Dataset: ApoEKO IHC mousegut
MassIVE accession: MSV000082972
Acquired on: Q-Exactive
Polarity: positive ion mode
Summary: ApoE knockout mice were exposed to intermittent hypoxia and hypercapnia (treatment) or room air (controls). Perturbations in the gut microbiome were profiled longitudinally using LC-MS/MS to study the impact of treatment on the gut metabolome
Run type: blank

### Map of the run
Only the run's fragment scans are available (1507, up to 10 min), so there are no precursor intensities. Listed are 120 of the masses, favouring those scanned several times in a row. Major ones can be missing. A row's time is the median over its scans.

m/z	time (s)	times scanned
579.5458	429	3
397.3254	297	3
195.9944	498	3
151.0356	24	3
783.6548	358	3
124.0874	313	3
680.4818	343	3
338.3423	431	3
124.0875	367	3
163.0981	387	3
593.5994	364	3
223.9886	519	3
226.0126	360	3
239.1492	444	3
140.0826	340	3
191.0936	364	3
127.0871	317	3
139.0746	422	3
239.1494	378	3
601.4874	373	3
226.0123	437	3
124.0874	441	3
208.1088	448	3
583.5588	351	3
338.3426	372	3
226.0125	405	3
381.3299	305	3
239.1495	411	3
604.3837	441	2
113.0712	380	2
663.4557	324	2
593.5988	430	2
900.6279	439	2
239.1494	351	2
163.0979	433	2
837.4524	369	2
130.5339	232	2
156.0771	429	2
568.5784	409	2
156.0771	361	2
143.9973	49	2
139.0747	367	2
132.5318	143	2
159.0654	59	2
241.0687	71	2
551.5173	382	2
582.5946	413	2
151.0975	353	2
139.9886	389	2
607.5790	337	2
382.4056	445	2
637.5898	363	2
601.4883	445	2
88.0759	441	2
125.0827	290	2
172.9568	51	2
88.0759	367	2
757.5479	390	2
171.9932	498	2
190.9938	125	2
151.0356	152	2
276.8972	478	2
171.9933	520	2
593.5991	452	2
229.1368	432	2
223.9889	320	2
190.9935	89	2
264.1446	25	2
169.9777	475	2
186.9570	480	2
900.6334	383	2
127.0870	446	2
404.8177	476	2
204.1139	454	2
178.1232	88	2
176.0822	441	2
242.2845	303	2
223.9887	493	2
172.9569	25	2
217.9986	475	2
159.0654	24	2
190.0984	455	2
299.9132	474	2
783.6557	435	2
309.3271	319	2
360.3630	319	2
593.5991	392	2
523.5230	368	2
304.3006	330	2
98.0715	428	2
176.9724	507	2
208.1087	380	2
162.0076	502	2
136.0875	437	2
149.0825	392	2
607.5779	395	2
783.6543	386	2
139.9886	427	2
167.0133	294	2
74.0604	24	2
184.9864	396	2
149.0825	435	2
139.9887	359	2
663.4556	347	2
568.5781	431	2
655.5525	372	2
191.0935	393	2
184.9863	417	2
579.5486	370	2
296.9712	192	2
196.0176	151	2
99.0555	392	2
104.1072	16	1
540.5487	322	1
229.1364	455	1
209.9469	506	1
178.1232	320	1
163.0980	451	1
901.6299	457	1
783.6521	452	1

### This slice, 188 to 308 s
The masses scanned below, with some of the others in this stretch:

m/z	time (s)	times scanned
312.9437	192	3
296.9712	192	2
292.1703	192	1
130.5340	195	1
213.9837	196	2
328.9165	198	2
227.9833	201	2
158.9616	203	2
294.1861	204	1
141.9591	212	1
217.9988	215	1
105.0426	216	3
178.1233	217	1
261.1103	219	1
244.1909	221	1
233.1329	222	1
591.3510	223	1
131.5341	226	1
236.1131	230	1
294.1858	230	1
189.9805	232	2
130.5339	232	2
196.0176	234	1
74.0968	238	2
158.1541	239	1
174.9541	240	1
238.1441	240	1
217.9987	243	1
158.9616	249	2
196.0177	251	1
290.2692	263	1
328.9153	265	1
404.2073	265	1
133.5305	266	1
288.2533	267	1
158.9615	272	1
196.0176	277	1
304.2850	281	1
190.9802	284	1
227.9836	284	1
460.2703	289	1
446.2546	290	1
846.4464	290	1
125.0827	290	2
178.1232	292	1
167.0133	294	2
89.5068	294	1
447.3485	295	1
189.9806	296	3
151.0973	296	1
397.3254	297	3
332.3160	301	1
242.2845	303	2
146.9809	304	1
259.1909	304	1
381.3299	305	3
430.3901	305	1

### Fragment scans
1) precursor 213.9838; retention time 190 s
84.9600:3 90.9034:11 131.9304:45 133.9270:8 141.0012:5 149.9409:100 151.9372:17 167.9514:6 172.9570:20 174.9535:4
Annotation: Reads as inorganic or metal-containing ion. Estimated probability 0.80.

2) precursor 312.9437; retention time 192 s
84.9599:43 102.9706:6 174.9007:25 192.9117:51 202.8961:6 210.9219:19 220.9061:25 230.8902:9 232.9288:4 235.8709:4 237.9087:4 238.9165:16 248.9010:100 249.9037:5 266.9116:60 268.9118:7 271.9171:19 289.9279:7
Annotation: Reads as inorganic or metal-containing ion. Estimated probability 0.80.

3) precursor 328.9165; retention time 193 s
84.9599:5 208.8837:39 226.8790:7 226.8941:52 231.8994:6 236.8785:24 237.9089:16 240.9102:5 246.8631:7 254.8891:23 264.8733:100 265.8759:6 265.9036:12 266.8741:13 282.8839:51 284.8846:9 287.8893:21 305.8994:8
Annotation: Reads as inorganic or metal-containing ion. Estimated probability 0.80.

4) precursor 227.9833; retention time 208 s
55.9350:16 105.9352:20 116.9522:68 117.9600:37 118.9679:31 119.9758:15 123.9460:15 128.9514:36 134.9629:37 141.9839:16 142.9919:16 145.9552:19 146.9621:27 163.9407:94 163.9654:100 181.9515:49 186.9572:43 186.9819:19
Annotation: Reads as inorganic or metal-containing ion. Estimated probability 0.80.

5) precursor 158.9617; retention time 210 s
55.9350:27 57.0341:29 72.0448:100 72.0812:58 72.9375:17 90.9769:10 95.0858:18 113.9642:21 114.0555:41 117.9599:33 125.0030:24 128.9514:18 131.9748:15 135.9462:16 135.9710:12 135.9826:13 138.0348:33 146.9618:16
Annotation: Losses from the precursor: CH2O to 128.9514.

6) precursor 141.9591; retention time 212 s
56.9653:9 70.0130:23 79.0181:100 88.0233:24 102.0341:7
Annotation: Unknown.

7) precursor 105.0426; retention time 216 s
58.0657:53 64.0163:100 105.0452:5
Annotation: The ion is C4H6N2Na+. Another ion of the same compound would help confirm this. Estimated probability 0.92.
Peaks: 64.0163 C2H3NNa+ (loss of C2H3N)

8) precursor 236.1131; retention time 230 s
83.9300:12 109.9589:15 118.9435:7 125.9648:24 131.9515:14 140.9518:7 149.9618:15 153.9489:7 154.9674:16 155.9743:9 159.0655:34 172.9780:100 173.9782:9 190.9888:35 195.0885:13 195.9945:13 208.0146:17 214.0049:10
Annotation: The ion is C9H18NO6+. Some main peaks are unassigned, so the spectrum may be mixed.

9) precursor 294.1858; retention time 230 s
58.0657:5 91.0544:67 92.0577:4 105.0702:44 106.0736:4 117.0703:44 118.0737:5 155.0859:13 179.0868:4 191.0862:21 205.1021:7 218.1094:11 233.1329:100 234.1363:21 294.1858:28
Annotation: The ion is C20H24NO+. Estimated probability 1.00. Likely class: Dibenzocycloheptenes.
Peaks: 58.0657 C3H8N+ | 91.0544 C7H7+ | 105.0702 C8H9+ | 117.0703 C9H9+ | 155.0859 C12H11+ | 191.0862 C15H11+ | 205.1021 C16H13+ (loss of C4H11NO) | 218.1094 C17H14+• | 233.1329 C18H17+ (loss of C2H7NO) | 294.1858 precursor

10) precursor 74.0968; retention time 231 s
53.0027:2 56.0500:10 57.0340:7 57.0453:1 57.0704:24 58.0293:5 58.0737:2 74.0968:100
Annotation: The ion is C4H12N+. Estimated probability 1.00. Likely class: Organonitrogen compounds.
Peaks: 57.0704 C4H9+ (loss of NH3) | 74.0968 precursor

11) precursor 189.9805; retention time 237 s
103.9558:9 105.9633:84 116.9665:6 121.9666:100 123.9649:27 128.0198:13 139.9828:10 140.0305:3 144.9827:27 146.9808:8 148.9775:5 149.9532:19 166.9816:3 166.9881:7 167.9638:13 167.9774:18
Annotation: Reads as inorganic or metal-containing ion. Estimated probability 0.80.

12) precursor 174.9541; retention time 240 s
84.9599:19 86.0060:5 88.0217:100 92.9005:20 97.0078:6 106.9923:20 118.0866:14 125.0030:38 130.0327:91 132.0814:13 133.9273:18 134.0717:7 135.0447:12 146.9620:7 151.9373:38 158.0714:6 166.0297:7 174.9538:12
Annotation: No confident match or formula.

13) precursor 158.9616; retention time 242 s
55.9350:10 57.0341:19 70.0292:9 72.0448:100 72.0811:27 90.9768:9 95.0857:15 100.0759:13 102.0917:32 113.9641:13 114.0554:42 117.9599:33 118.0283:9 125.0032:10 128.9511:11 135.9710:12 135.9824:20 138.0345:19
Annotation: Losses from the precursor: CH2O to 128.9511.

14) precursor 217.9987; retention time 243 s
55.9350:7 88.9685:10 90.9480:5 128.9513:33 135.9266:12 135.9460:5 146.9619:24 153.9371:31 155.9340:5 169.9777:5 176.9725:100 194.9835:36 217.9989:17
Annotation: Reads as inorganic or metal-containing ion. Estimated probability 0.80.

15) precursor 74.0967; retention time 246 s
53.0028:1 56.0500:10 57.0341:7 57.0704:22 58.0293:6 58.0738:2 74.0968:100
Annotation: The ion is C4H12N+.

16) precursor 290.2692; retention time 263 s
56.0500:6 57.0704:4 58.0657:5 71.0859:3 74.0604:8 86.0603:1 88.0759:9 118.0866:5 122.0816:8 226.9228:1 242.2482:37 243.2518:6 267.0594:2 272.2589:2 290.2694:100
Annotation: The ion is C16H36NO3+. Estimated probability 0.99. Likely class: Organonitrogen compounds.
Peaks: 56.0500 C3H6N+ | 57.0704 C4H9+ | 58.0657 C3H8N+ | 71.0859 C5H11+ | 74.0604 C3H8NO+ | 86.0603 C4H8NO+ | 88.0759 C4H10NO+ | 118.0866 C5H12NO2+ | 122.0816 C4H12NO3+ | 242.2482 C15H32NO+ (loss of CH4O2) | 272.2589 C16H34NO2+ (loss of H2O) | 290.2694 precursor

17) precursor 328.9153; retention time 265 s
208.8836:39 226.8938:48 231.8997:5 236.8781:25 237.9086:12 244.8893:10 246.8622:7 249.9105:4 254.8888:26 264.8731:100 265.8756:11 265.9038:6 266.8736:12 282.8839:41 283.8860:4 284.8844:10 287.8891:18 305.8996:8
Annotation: Reads as inorganic or metal-containing ion. Estimated probability 0.80.

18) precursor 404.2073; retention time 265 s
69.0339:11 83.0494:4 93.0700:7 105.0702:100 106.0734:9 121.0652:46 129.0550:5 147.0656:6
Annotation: Likely formula C22H26O6 ([M+NH4]+, ion C22H30NO6+). Estimated probability 0.97.
Peaks: 69.0339 C4H5O+ | 93.0700 C7H9+ | 105.0702 C8H9+ | 121.0652 C8H9O+ | 129.0550 C6H9O3+ | 147.0656 C6H11O4+
Candidates for C22H26O6 [M+NH4]+, with the chance of each: Cc1ccc(C2OC3COC(c4ccc(C)cc4)OC3C(C(O)CO)O2)cc1 0.47 | Cc1ccc(C2OCC(C(O)C(O)C3COC(c4ccc(C)cc4)O3)O2)cc1 0.09 | Cc1ccccc1C1OC2COC(c3ccccc3C)OC2C(C(O)CO)O1 0.04 | Cc1ccc(C2OCC(C3OC(c4ccc(C)cc4)OC3C(O)CO)O2)cc1 0.03 | not listed 0.37

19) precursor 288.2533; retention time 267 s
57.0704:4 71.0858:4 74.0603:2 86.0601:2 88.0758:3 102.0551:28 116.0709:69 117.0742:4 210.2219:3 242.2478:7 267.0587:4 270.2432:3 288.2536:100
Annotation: [M+H]+ of C16H33NO3; probably 2-(dodecylamino)-3-hydroxybutanoic acid, CCCCCCCCCCCCNC(C(=O)O)C(C)O or a near isomer. Estimated probability 0.77.
Peaks: 57.0704 C4H9+ | 71.0858 C5H11+ | 88.0758 C4H10NO+ | 102.0551 C4H8NO2+ | 116.0709 C5H10NO2+ | 210.2219 C14H28N+ (loss of C2H6O3) | 242.2478 C15H32NO+ (loss of CH2O2) | 288.2536 precursor
Candidates for C16H33NO3 [M+H]+, with the chance of each: 2-(dodecylamino)-3-hydroxybutanoic acid, CCCCCCCCCCCCNC(C(=O)O)C(C)O 0.34 | 3-[2-hydroxydodecyl(methyl)amino]propanoic acid, CCCCCCCCCCC(O)CN(C)CCC(=O)O 0.06 | not listed 0.60

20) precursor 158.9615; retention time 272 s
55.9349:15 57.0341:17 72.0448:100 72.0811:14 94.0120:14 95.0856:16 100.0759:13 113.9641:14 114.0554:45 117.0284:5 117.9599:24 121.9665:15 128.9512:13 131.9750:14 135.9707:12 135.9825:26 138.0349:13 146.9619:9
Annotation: Losses from the precursor: CH2O to 128.9512.

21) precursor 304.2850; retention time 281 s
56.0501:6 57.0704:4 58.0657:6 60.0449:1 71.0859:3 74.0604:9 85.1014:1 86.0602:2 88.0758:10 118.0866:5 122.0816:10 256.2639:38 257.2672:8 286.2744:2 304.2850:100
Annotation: The ion is C17H38NO3+. Estimated probability 0.98. Likely class: Organonitrogen compounds.
Peaks: 56.0501 C3H6N+ | 57.0704 C4H9+ | 58.0657 C3H8N+ | 71.0859 C5H11+ | 74.0604 C3H8NO+ | 86.0602 C4H8NO+ | 88.0758 C4H10NO+ | 118.0866 C5H12NO2+ | 122.0816 C4H12NO3+ | 256.2639 C16H34NO+ (loss of CH4O2) | 286.2744 C17H36NO2+ (loss of H2O) | 304.2850 precursor

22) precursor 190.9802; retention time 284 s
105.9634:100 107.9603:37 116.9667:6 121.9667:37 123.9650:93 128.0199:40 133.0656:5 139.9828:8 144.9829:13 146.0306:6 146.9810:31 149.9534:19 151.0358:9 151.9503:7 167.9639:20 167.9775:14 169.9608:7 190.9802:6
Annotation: Reads as inorganic or metal-containing ion. Estimated probability 0.80.

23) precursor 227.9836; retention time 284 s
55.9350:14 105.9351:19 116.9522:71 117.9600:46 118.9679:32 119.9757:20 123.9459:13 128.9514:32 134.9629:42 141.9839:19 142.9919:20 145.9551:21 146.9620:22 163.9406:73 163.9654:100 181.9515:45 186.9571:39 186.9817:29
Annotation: Reads as inorganic or metal-containing ion. Estimated probability 0.80.

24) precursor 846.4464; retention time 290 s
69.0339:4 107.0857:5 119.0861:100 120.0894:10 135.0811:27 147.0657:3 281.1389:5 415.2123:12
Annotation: No confident match or formula.

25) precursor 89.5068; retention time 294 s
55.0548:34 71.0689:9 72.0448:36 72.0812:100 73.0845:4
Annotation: Not annotated.

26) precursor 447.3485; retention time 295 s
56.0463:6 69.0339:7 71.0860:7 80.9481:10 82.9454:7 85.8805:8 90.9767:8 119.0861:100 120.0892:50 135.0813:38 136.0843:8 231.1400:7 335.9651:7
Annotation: Unknown.

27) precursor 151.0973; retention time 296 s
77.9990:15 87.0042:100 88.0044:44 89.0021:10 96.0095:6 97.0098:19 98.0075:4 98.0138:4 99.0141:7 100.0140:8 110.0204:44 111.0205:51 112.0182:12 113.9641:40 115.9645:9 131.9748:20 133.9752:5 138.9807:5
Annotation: Ion formula probably C6H15O4+. Some main peaks are unassigned, so the spectrum may be mixed.

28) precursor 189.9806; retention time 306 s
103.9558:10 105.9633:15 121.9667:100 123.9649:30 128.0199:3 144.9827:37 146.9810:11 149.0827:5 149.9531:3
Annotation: Reads as inorganic or metal-containing ion. Estimated probability 0.80.

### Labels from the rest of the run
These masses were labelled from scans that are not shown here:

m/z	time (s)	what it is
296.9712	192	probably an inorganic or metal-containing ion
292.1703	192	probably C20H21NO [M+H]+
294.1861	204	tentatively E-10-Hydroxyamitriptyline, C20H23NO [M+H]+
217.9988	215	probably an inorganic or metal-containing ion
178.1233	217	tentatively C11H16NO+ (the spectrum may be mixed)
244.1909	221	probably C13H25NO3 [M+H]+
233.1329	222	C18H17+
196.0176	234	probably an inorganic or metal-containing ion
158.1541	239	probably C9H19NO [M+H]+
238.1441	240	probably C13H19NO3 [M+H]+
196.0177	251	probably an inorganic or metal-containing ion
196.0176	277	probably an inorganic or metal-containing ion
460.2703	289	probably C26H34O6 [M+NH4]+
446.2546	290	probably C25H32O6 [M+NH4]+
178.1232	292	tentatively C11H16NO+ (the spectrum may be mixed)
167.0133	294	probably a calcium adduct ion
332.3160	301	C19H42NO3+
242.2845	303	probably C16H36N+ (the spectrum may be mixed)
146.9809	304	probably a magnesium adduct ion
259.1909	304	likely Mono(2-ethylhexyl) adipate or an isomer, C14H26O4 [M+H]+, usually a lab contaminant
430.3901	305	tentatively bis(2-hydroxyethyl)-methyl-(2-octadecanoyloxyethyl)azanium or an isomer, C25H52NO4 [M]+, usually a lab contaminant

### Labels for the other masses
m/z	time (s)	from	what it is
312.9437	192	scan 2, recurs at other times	probably an inorganic or metal-containing ion (perhaps background, or a peak's tail)
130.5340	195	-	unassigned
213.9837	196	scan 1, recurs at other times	probably an inorganic or metal-containing ion (perhaps background, or a peak's tail)
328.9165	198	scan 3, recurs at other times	probably an inorganic or metal-containing ion (perhaps background, or a peak's tail)
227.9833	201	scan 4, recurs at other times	probably an inorganic or metal-containing ion (perhaps background, or a peak's tail)
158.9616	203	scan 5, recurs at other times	unassigned (perhaps background, or a peak's tail)
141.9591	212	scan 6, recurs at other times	unassigned (perhaps background, or a peak's tail)
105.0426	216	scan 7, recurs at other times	probably C4H6N2Na+ (perhaps background, or a peak's tail)
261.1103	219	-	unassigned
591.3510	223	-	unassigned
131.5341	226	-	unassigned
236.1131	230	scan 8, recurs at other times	probably C9H18NO6+ (the spectrum may be mixed) (perhaps background, or a peak's tail)
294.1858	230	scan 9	C20H24NO+
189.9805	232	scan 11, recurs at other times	probably an inorganic or metal-containing ion (perhaps background, or a peak's tail)
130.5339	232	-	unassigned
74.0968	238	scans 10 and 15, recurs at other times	C4H12N+ (perhaps background, or a peak's tail)
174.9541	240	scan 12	unassigned
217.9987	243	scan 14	probably an inorganic or metal-containing ion
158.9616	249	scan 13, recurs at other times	unassigned (perhaps background, or a peak's tail)
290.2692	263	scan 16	C16H36NO3+
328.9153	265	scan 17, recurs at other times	probably an inorganic or metal-containing ion (perhaps background, or a peak's tail)
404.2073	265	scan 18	probably C22H26O6 [M+NH4]+
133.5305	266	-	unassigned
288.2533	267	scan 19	likely 2-(dodecylamino)-3-hydroxybutanoic acid or an isomer, C16H33NO3 [M+H]+
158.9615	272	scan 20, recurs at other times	unassigned (perhaps background, or a peak's tail)
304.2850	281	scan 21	C17H38NO3+
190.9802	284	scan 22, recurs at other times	probably an inorganic or metal-containing ion (perhaps background, or a peak's tail)
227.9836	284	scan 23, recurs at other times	probably an inorganic or metal-containing ion (perhaps background, or a peak's tail)
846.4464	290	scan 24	unassigned
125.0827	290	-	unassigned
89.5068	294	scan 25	unassigned
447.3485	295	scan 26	unassigned
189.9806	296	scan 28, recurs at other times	probably an inorganic or metal-containing ion (perhaps background, or a peak's tail)
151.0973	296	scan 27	tentatively C6H15O4+ (the spectrum may be mixed)
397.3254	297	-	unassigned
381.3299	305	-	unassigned